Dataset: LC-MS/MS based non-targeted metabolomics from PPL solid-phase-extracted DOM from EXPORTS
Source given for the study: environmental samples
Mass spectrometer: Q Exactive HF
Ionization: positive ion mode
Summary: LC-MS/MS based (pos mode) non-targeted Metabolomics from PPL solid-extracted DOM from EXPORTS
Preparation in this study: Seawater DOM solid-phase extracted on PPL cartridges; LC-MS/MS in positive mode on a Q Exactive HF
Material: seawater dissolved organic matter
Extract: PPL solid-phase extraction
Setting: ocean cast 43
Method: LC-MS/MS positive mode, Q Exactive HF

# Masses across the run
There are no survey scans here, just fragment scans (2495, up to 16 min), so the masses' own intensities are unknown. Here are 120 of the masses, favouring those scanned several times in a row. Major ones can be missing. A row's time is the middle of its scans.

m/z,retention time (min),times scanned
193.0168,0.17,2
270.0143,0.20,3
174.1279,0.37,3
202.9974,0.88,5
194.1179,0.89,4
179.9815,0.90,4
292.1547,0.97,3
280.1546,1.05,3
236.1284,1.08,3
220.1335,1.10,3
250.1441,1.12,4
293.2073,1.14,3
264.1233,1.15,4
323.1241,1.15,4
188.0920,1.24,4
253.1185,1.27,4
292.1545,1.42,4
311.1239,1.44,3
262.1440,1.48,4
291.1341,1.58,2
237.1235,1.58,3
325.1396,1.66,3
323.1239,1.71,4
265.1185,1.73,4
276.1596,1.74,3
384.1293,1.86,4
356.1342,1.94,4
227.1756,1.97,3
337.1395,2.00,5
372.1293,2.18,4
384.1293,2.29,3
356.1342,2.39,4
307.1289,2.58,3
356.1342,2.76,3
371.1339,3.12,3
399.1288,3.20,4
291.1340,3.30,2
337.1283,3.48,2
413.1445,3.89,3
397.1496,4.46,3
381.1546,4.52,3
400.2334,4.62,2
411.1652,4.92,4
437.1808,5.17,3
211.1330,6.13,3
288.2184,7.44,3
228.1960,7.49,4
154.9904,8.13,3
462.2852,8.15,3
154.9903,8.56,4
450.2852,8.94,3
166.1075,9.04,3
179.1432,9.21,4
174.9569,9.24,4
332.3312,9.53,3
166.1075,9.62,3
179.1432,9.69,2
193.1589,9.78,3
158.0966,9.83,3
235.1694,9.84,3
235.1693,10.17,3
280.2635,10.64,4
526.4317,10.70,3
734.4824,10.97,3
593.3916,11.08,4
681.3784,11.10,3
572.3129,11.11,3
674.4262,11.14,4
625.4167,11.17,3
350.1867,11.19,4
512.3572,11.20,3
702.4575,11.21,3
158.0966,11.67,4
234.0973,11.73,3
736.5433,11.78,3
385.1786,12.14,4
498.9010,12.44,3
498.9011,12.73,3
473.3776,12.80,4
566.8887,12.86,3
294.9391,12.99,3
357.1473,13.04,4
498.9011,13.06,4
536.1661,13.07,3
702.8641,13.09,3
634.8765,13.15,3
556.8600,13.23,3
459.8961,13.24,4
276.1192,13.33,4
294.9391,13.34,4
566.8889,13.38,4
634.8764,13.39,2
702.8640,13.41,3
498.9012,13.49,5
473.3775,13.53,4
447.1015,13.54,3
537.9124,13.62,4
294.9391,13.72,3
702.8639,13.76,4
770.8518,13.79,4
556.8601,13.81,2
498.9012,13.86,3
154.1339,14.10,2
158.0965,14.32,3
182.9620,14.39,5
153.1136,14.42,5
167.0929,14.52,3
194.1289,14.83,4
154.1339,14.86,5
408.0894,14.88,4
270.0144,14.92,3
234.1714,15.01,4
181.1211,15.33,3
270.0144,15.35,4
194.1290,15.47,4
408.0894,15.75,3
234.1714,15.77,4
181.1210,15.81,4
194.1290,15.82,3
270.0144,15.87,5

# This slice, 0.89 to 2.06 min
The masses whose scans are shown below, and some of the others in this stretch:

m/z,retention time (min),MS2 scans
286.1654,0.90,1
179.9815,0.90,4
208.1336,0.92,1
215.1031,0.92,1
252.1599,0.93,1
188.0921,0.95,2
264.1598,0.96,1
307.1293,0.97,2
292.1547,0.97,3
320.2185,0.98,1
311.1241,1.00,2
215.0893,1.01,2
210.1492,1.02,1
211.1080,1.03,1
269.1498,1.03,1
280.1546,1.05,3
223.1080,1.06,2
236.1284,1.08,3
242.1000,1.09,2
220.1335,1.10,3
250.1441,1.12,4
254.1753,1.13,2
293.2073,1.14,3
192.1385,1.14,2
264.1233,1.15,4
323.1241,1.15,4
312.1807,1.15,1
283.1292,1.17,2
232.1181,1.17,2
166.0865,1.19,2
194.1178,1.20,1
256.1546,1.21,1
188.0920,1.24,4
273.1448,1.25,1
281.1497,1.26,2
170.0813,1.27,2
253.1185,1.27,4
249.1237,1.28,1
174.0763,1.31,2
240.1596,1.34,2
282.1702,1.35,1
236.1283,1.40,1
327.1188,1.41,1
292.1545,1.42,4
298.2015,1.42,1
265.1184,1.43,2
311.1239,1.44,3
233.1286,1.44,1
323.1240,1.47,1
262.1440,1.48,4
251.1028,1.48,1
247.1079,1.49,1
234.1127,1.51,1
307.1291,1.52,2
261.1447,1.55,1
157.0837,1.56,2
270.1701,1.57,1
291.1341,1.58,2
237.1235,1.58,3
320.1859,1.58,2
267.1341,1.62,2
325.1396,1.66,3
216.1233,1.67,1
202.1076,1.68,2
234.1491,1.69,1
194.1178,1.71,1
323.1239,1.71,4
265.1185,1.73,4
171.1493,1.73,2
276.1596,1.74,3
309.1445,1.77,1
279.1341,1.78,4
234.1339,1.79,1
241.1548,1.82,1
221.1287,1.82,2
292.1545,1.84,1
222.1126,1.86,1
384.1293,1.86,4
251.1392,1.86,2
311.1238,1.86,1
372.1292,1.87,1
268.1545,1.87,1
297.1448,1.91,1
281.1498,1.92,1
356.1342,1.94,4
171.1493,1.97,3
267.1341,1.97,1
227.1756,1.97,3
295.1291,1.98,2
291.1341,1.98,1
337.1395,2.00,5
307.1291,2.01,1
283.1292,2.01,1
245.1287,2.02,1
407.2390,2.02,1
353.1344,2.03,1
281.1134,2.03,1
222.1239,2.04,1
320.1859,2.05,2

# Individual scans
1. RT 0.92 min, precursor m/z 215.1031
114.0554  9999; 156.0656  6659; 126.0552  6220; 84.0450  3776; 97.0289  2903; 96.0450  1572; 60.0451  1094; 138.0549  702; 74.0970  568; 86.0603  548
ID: Ion formula C9H15N2O4+; adduct and structure open.
Fragment ions:
- m/z 156.0656 C7H10NO3+
- m/z 138.0549 C7H8NO2+
- m/z 126.0552 C6H8NO2+
- m/z 114.0554 C5H8NO2+
- m/z 97.0289 C5H5O2+
- m/z 96.0450 C5H6NO+
- m/z 86.0603 C4H8NO+
- m/z 84.0450 C4H6NO+
- m/z 74.0970 C4H12N+
- m/z 60.0451 C2H6NO+

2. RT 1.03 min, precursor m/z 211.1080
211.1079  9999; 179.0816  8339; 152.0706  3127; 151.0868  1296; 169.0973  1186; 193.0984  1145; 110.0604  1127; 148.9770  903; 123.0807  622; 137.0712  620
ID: Ion formula C10H15N2O3+; adduct and structure open.
Fragment ions:
- m/z 211.1079 C10H15N2O3+ precursor
- m/z 193.0984 C10H13N2O2+
- m/z 179.0816 C9H11N2O2+
- m/z 169.0973 C8H13N2O2+
- m/z 152.0706 C8H10NO2+
- m/z 151.0868 C8H11N2O+
- m/z 137.0712 C7H9N2O+
- m/z 123.0807 C8H11O+
- m/z 110.0604 C6H8NO+

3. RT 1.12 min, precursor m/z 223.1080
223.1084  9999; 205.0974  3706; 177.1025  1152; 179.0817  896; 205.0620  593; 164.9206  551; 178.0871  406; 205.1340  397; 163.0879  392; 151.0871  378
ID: Ion formula C11H15N2O3+; adduct and structure open.
Fragment ions:
- m/z 223.1084 C11H15N2O3+ precursor
- m/z 205.0974 C11H13N2O2+
- m/z 179.0817 C9H11N2O2+
- m/z 178.0871 C10H12NO2+
- m/z 177.1025 C10H13N2O+
- m/z 163.0879 C9H11N2O+
- m/z 151.0871 C8H11N2O+

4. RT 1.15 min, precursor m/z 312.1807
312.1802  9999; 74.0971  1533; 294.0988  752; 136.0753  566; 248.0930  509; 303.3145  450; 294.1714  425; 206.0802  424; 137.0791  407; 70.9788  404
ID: Ion formula probably C16H26NO5+. A better scan would help confirm this.

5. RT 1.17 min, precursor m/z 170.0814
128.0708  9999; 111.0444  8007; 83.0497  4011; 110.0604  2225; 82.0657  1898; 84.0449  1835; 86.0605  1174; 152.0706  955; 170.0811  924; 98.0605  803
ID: Ion formula C8H12NO3+; adduct and structure open. Possibly formed in the source.
Fragment ions:
- m/z 170.0811 C8H12NO3+ precursor
- m/z 152.0706 C8H10NO2+
- m/z 128.0708 C6H10NO2+
- m/z 111.0444 C6H7O2+
- m/z 110.0604 C6H8NO+
- m/z 98.0605 C5H8NO+
- m/z 86.0605 C4H8NO+
- m/z 84.0449 C4H6NO+
- m/z 83.0497 C5H7O+
- m/z 82.0657 C5H8N+

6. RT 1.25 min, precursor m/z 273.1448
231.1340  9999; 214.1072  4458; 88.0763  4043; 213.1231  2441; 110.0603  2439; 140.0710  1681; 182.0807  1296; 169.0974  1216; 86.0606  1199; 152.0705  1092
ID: Ion formula C12H21N2O5+; adduct and structure open.
Fragment ions:
- m/z 231.1340 C10H19N2O4+
- m/z 214.1072 C10H16NO4+
- m/z 169.0974 C8H13N2O2+
- m/z 152.0705 C8H10NO2+
- m/z 140.0710 C7H10NO2+
- m/z 110.0603 C6H8NO+
- m/z 88.0763 C4H10NO+
- m/z 86.0606 C4H8NO+

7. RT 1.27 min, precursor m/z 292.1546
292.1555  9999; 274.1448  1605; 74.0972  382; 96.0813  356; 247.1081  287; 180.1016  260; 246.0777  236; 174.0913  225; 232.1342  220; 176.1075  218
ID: Ion formula C16H22NO4+; adduct and structure open.
Fragment ions:
- m/z 292.1555 C16H22NO4+ precursor
- m/z 274.1448 C16H20NO3+
- m/z 232.1342 C14H18NO2+
- m/z 176.1075 C11H14NO+
- m/z 174.0913 C11H12NO+
- m/z 96.0813 C6H10N+
- m/z 74.0972 C4H12N+
Ranked candidates for C16H21NO4 [M+H]+:
- O=C1CC2CC3C(=O)C4(O)N5CCCC13C4(C2)C(O)CC5: 0.26
- CC1(O)CC(=O)C23CCC4N5CCC(O5)C42C(=O)CC3C1: 0.08
- CC1CC(=O)C23CCC4N5CCC(O5)C42C(=O)CC3C1O (in silico): 0.04
- O=C1CC2CC(C(=O)O)CC3(O)N4CCC=C1C23CCC4 (in silico): 0.03
- not listed: 0.59

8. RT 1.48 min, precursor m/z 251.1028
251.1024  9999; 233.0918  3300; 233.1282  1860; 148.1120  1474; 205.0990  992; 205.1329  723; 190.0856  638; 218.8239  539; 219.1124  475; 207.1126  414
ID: Ion formula C12H15N2O4+; adduct and structure open. A better scan would help confirm this.

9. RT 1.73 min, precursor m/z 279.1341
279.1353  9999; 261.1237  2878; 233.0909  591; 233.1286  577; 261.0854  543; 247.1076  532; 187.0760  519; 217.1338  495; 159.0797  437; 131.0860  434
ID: Ion formula probably C14H19N2O4+.
Fragment ions:
- m/z 279.1353 C14H19N2O4+ precursor
- m/z 261.1237 C14H17N2O3+
- m/z 233.1286 C13H17N2O2+
- m/z 217.1338 C13H17N2O+
- m/z 187.0760 C12H11O2+
- m/z 131.0860 C10H11+

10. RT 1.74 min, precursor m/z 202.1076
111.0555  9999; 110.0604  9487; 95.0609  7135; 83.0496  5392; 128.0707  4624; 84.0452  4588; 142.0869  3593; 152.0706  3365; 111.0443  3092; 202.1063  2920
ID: Ion formula C9H16NO4+; adduct and structure open.
Fragment ions:
- m/z 202.1063 C9H16NO4+ precursor
- m/z 152.0706 C8H10NO2+
- m/z 142.0869 C7H12NO2+
- m/z 128.0707 C6H10NO2+
- m/z 111.0443 C6H7O2+
- m/z 110.0604 C6H8NO+
- m/z 84.0452 C4H6NO+
- m/z 83.0496 C5H7O+

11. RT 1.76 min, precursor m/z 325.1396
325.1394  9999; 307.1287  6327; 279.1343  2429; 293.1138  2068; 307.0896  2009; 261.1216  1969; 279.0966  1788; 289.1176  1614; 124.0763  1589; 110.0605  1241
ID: Ion formula probably C15H21N2O6+.
Fragment ions:
- m/z 325.1394 C15H21N2O6+ precursor
- m/z 293.1138 C14H17N2O5+
- m/z 279.1343 C14H19N2O4+
- m/z 124.0763 C7H10NO+
- m/z 110.0605 C6H8NO+

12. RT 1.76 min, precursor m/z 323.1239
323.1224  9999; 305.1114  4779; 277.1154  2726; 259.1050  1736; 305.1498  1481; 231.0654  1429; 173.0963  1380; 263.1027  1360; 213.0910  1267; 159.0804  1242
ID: Mass differences fit C2H4O2 to 263.1027. By mass alone: 173.0963 C12H13O+.

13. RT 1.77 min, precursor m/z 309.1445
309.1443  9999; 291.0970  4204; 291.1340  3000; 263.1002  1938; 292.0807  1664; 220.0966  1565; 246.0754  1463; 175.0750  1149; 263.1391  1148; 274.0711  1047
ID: Ion formula probably C15H21N2O5+. A better scan would help confirm this.

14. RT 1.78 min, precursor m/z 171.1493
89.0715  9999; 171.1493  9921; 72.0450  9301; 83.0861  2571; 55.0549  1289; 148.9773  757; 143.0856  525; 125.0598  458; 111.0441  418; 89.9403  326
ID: C9H19N2O+; most likely C9H18N2O as [M+H]+. No structure assigned.
Fragment ions:
- m/z 171.1493 C9H19N2O+ precursor
- m/z 89.0715 C3H9N2O+
- m/z 83.0861 C6H11+
- m/z 72.0450 C3H6NO+
- m/z 55.0549 C4H7+
Ranked candidates for C9H18N2O [M+H]+:
- 3-Cyclohexyl-1,1-dimethylurea, CN(C)C(=O)NC1CCCCC1: 0.14
- not listed: 0.86

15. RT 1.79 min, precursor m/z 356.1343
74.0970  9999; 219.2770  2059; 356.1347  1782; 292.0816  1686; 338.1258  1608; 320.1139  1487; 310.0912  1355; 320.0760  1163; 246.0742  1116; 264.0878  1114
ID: C16H22NO8+; most likely C16H21NO8 as [M+H]+. No structure assigned. A better scan would help confirm this.
Fragment ions:
- m/z 356.1347 C16H22NO8+ precursor
- m/z 320.1139 C16H18NO6+
- m/z 264.0878 C13H14NO5+
- m/z 246.0742 C10H14O7+•
- m/z 74.0970 C4H12N+

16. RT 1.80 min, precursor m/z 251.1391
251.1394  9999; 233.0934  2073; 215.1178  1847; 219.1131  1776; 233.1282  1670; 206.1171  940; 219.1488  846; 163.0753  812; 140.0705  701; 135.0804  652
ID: Ion formula C13H19N2O3+; adduct and structure open.
Fragment ions:
- m/z 251.1394 C13H19N2O3+ precursor
- m/z 219.1131 C12H15N2O2+
- m/z 215.1178 C13H15N2O+
- m/z 163.0753 C10H11O2+
- m/z 140.0705 C7H10NO2+
- m/z 135.0804 C9H11O+
Ranked candidates for C13H18N2O3 [M+H]+:
- Cladosin C (major tautomer), CC(C)=C1NC(=O)C(C(=N)C=CCC(C)O)=C1O: 0.10
- not listed: 0.90

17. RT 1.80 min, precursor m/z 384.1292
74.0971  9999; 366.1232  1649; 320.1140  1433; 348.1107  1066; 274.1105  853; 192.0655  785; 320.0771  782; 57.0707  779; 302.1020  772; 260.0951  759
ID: C17H22NO9+; most likely C17H21NO9 as [M+H]+. No structure assigned. A better scan would help confirm this.
Fragment ions:
- m/z 320.1140 C16H18NO6+
- m/z 320.0771 C15H14NO7+
- m/z 192.0655 C10H10NO3+
- m/z 74.0971 C4H12N+
- m/z 57.0707 C4H9+

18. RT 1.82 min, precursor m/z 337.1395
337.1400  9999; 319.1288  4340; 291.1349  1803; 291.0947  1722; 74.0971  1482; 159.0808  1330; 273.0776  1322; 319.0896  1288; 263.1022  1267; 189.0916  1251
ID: C16H21N2O6+; most likely C16H20N2O6 as [M+H]+. No structure assigned. A better scan would help confirm this.
Fragment ions:
- m/z 337.1400 C16H21N2O6+ precursor
- m/z 291.1349 C15H19N2O4+
- m/z 273.0776 C15H13O5+
- m/z 189.0916 C12H13O2+
- m/z 159.0808 C11H11O+
- m/z 74.0971 C4H12N+

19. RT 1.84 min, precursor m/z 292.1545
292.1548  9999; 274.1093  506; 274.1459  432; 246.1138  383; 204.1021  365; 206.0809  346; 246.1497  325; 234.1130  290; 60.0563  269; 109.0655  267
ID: Ion formula C16H22NO4+; adduct and structure open.
Fragment ions:
- m/z 292.1548 C16H22NO4+ precursor
- m/z 246.1497 C15H20NO2+
- m/z 246.1138 C14H16NO3+
- m/z 234.1130 C13H16NO3+
- m/z 206.0809 C11H12NO3+
- m/z 204.1021 C12H14NO2+
- m/z 109.0655 C7H9O+
Ranked candidates for C16H21NO4 [M+H]+:
- 4-cyano-4-(3,4-dimethoxyphenyl)-5-methylhexanoic acid, COc1ccc(C(C#N)(CCC(=O)O)C(C)C)cc1OC: 0.14
- not listed: 0.86

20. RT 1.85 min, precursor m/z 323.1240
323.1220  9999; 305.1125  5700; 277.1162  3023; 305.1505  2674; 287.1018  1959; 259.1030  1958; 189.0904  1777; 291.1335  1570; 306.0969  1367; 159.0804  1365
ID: No confident match or formula.

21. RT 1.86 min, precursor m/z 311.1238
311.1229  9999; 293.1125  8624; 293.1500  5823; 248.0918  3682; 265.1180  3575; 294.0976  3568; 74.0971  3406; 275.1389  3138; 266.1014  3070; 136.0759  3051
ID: Mass differences fit NH3 to 294.0976. By mass alone: 136.0759 C8H10NO+, 74.0971 C4H12N+. Possible markers: 136.0759 (tyrosine immonium).

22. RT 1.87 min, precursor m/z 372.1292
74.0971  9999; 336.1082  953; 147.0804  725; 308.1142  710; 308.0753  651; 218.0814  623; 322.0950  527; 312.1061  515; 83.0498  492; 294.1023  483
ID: C16H22NO9+; most likely C16H21NO9 as [M+H]+. No structure assigned. A better scan would help confirm this.
Fragment ions:
- m/z 336.1082 C16H18NO7+
- m/z 308.1142 C15H18NO6+
- m/z 218.0814 C12H12NO3+
- m/z 147.0804 C10H11O+
- m/z 83.0498 C5H7O+
- m/z 74.0971 C4H12N+

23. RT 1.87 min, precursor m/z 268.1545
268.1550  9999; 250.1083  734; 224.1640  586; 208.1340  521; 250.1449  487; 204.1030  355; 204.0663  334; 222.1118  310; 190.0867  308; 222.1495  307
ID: Ion formula probably C14H22NO4+.
Fragment ions:
- m/z 268.1550 C14H22NO4+ precursor
- m/z 250.1449 C14H20NO3+
- m/z 222.1495 C13H20NO2+
- m/z 208.1340 C12H18NO2+
- m/z 204.1030 C12H14NO2+
- m/z 190.0867 C11H12NO2+
Ranked candidates for C14H21NO4 [M+H]+:
- 3,5-diethoxycarbonyl-1,4-dihydrocollidine, CCOC(=O)C1=C(C)NC(C)=C(C(=O)OCC)C1C: 0.24
- Aspersitin, CCC(C)C(=O)C1=C(N)C(C)(O)C(=O)C(C)=C1OC: 0.05
- not listed: 0.71

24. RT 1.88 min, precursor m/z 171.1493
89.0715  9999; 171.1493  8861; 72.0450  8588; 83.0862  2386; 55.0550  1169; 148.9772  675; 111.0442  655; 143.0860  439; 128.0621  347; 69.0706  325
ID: C9H19N2O+; most likely C9H18N2O as [M+H]+. No structure assigned.
Fragment ions:
- m/z 171.1493 C9H19N2O+ precursor
- m/z 89.0715 C3H9N2O+
- m/z 83.0862 C6H11+
- m/z 72.0450 C3H6NO+
- m/z 55.0550 C4H7+
Ranked candidates for C9H18N2O [M+H]+:
- 3-Cyclohexyl-1,1-dimethylurea, CN(C)C(=O)NC1CCCCC1: 0.14
- not listed: 0.86

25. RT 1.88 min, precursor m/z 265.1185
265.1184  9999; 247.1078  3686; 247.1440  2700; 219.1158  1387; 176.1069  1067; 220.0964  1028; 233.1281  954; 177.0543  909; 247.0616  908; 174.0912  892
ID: Ion formula C13H17N2O4+; adduct and structure open. A better scan would help confirm this.
Fragment ions:
- m/z 265.1184 C13H17N2O4+ precursor
- m/z 247.1078 C13H15N2O3+
- m/z 177.0543 C10H9O3+
- m/z 176.1069 C11H14NO+
- m/z 174.0912 C11H12NO+

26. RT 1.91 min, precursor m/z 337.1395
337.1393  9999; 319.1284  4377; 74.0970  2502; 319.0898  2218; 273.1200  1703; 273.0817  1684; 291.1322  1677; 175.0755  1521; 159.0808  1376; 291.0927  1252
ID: Ion formula probably C16H21N2O6+. A better scan would help confirm this.

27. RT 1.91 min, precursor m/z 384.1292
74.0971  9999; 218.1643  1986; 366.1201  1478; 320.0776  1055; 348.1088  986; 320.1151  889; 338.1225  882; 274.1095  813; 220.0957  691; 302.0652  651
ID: Ion formula probably C17H22NO9+.
Fragment ions:
- m/z 366.1201 C17H20NO8+
- m/z 348.1088 C17H18NO7+
- m/z 320.0776 C15H14NO7+
- m/z 74.0971 C4H12N+

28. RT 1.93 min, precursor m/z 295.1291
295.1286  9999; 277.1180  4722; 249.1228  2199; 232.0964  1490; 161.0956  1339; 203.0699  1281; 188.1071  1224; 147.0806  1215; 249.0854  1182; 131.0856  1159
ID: C14H19N2O5+; most likely C14H18N2O5 as [M+H]+. No structure assigned.

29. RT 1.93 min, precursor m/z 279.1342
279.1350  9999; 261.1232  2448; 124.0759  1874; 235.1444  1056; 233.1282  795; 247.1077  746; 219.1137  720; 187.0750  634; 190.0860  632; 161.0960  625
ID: Ion formula probably C14H19N2O4+.
Fragment ions:
- m/z 279.1350 C14H19N2O4+ precursor
- m/z 247.1077 C13H15N2O3+
- m/z 235.1444 C13H19N2O2+
- m/z 219.1137 C12H15N2O2+
- m/z 161.0960 C11H13O+
- m/z 124.0759 C7H10NO+

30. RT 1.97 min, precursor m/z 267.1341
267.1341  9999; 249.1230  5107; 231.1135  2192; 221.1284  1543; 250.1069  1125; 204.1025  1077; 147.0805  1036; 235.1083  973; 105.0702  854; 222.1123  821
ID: Ion formula C13H19N2O4+; adduct and structure open.
Fragment ions:
- m/z 267.1341 C13H19N2O4+ precursor
- m/z 235.1083 C12H15N2O3+
- m/z 231.1135 C13H15N2O2+
- m/z 221.1284 C12H17N2O2+
- m/z 204.1025 C12H14NO2+
- m/z 147.0805 C10H11O+
- m/z 105.0702 C8H9+

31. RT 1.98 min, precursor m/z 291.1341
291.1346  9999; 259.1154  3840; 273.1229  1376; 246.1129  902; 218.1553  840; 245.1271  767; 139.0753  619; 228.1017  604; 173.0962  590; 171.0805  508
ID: Ion formula probably C15H19N2O4+.

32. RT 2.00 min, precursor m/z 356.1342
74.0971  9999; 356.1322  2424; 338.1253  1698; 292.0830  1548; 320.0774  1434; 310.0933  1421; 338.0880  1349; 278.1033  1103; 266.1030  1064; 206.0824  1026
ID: Ion formula probably C16H22NO8+. A better scan would help confirm this.
Fragment ions:
- m/z 356.1322 C16H22NO8+ precursor
- m/z 338.1253 C16H20NO7+
- m/z 310.0933 C14H16NO7+
- m/z 292.0830 C14H14NO6+
- m/z 278.1033 C14H16NO5+
- m/z 266.1030 C13H16NO5+
- m/z 206.0824 C11H12NO3+
- m/z 74.0971 C4H12N+

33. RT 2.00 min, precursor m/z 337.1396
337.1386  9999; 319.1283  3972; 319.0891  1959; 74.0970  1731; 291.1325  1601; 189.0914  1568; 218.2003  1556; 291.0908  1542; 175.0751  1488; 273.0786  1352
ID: By mass alone: 74.0970 C4H12N+.

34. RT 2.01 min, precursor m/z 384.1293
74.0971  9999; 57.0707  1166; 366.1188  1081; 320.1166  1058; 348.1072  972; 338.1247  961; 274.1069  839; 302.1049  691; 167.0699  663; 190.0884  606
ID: Ion formula C17H22NO9+; adduct and structure open. A better scan would help confirm this.
Fragment ions:
- m/z 366.1188 C17H20NO8+
- m/z 338.1247 C16H20NO7+
- m/z 167.0699 C9H11O3+
- m/z 74.0971 C4H12N+
- m/z 57.0707 C4H9+

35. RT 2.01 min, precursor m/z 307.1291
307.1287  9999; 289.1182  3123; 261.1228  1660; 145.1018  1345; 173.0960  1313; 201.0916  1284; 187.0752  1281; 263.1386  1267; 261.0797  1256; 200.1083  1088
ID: Ion formula probably C15H19N2O5+.
Fragment ions:
- m/z 307.1287 C15H19N2O5+ precursor
- m/z 201.0916 C13H13O2+
- m/z 200.1083 C13H14NO+
- m/z 187.0752 C12H11O2+
- m/z 173.0960 C12H13O+
- m/z 145.1018 C11H13+

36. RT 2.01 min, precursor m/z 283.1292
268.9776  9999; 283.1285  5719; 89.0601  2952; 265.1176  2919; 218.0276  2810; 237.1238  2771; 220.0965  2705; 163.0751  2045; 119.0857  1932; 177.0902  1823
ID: Ion formula C13H19N2O5+; adduct and structure open. This ion alone may not settle the call.

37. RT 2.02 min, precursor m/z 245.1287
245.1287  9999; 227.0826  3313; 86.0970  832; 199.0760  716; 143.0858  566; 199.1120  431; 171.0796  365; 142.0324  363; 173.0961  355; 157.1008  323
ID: Ion formula probably C14H17N2O2+. Possibly formed in the source.

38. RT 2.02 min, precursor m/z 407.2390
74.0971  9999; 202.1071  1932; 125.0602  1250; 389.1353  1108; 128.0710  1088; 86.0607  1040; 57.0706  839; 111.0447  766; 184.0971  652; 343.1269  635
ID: By mass alone: 128.0710 C6H10NO2+, 125.0602 C7H9O2+, 111.0447 C6H7O2+, 86.0607 C4H8NO+, 74.0971 C4H12N+. Tentative formulas, best first: C18H35N2O8+ 0.26.

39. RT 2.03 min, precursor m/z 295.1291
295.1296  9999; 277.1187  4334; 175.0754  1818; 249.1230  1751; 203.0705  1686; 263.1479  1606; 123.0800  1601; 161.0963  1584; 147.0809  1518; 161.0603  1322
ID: Ion formula probably C14H19N2O5+.
Fragment ions:
- m/z 295.1296 C14H19N2O5+ precursor
- m/z 277.1187 C14H17N2O4+
- m/z 203.0705 C12H11O3+
- m/z 175.0754 C11H11O2+
- m/z 161.0963 C11H13O+
- m/z 161.0603 C10H9O2+
- m/z 147.0809 C10H11O+
- m/z 123.0800 C8H11O+

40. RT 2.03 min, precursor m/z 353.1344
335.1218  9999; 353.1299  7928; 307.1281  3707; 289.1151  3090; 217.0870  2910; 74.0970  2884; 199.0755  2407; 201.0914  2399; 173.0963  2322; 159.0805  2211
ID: By mass alone: 173.0963 C12H13O+, 74.0970 C4H12N+.

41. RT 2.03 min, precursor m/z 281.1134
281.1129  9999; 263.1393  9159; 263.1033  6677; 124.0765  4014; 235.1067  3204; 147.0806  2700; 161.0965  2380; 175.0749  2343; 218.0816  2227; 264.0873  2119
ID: C13H17N2O5+; most likely C13H16N2O5 as [M+H]+. No structure assigned. A better scan would help confirm this.
Fragment ions:
- m/z 281.1129 C13H17N2O5+ precursor
- m/z 264.0873 C13H14NO5+
- m/z 263.1033 C13H15N2O4+
- m/z 218.0816 C12H12NO3+
- m/z 161.0965 C11H13O+
- m/z 147.0806 C10H11O+
- m/z 124.0765 C7H10NO+

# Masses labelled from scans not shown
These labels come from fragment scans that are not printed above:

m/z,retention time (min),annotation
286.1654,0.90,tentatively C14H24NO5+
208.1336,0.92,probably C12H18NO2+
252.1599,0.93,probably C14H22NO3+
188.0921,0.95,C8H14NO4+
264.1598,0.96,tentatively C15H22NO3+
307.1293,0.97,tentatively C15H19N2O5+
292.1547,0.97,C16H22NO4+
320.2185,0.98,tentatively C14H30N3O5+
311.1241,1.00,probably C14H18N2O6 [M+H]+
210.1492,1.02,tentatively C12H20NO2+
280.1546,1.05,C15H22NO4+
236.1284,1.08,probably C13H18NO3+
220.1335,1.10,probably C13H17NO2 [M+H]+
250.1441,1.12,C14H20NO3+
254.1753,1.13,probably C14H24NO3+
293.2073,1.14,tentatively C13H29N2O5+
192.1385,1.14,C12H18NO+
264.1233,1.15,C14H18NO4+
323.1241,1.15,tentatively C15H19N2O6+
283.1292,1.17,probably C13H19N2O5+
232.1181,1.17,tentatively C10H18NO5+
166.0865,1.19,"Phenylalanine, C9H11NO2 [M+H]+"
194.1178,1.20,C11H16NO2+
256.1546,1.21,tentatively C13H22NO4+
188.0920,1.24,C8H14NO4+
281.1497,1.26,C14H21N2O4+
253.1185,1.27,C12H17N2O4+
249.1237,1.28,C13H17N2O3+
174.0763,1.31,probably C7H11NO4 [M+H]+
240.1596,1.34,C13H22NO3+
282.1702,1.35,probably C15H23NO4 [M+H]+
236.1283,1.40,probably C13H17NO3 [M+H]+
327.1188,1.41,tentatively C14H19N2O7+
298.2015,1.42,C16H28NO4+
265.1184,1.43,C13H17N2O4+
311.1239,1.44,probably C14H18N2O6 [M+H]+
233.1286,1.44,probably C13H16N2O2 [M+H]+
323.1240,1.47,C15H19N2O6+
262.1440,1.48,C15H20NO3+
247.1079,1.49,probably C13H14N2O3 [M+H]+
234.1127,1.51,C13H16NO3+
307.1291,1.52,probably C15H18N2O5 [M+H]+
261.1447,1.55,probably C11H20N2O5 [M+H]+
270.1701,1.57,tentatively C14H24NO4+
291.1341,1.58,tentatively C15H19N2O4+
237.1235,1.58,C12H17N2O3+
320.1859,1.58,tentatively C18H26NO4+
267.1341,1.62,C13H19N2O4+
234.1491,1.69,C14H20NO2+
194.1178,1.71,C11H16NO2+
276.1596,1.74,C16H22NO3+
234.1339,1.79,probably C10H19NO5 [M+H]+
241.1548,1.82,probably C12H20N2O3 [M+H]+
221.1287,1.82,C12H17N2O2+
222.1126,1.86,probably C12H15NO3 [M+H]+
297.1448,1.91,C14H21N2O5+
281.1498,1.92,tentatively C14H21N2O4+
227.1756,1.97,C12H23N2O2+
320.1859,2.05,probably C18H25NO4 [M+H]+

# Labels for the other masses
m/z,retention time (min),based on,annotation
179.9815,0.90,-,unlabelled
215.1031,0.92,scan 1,C9H15N2O4+
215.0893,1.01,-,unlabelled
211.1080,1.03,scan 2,C10H15N2O3+
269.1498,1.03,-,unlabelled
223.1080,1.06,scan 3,C11H15N2O3+
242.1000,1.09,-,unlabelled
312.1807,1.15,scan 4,tentatively C16H26NO5+
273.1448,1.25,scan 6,C12H21N2O5+
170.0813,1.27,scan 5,C8H12NO3+
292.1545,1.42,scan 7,C16H22NO4+
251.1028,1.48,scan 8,probably C12H15N2O4+
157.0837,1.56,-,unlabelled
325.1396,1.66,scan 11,tentatively C15H21N2O6+
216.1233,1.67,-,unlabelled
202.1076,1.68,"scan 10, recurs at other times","C9H16NO4+ (perhaps background, or a peak's tail)"
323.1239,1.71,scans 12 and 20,unlabelled
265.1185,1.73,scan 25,probably C13H17N2O4+
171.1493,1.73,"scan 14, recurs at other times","probably C9H18N2O [M+H]+ (perhaps background, or a peak's tail)"
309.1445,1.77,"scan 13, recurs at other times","tentatively C15H21N2O5+ (perhaps background, or a peak's tail)"
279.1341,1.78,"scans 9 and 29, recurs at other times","tentatively C14H19N2O4+ (perhaps background, or a peak's tail)"
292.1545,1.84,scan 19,C16H22NO4+
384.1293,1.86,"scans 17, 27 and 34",probably C17H21NO9 [M+H]+
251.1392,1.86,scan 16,C13H19N2O3+
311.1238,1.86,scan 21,unlabelled
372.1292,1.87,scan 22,probably C16H21NO9 [M+H]+
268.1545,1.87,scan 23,tentatively C14H22NO4+
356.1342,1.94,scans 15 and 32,probably C16H21NO8 [M+H]+
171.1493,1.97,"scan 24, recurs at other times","probably C9H18N2O [M+H]+ (perhaps background, or a peak's tail)"
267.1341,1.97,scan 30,C13H19N2O4+
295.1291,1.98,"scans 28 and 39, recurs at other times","probably C14H18N2O5 [M+H]+ (perhaps background, or a peak's tail)"
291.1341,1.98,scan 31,tentatively C15H19N2O4+
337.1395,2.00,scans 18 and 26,probably C16H20N2O6 [M+H]+
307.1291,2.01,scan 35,tentatively C15H19N2O5+
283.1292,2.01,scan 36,probably C13H19N2O5+
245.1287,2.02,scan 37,tentatively C14H17N2O2+
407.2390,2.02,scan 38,unlabelled
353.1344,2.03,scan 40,unlabelled
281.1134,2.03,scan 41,probably C13H16N2O5 [M+H]+
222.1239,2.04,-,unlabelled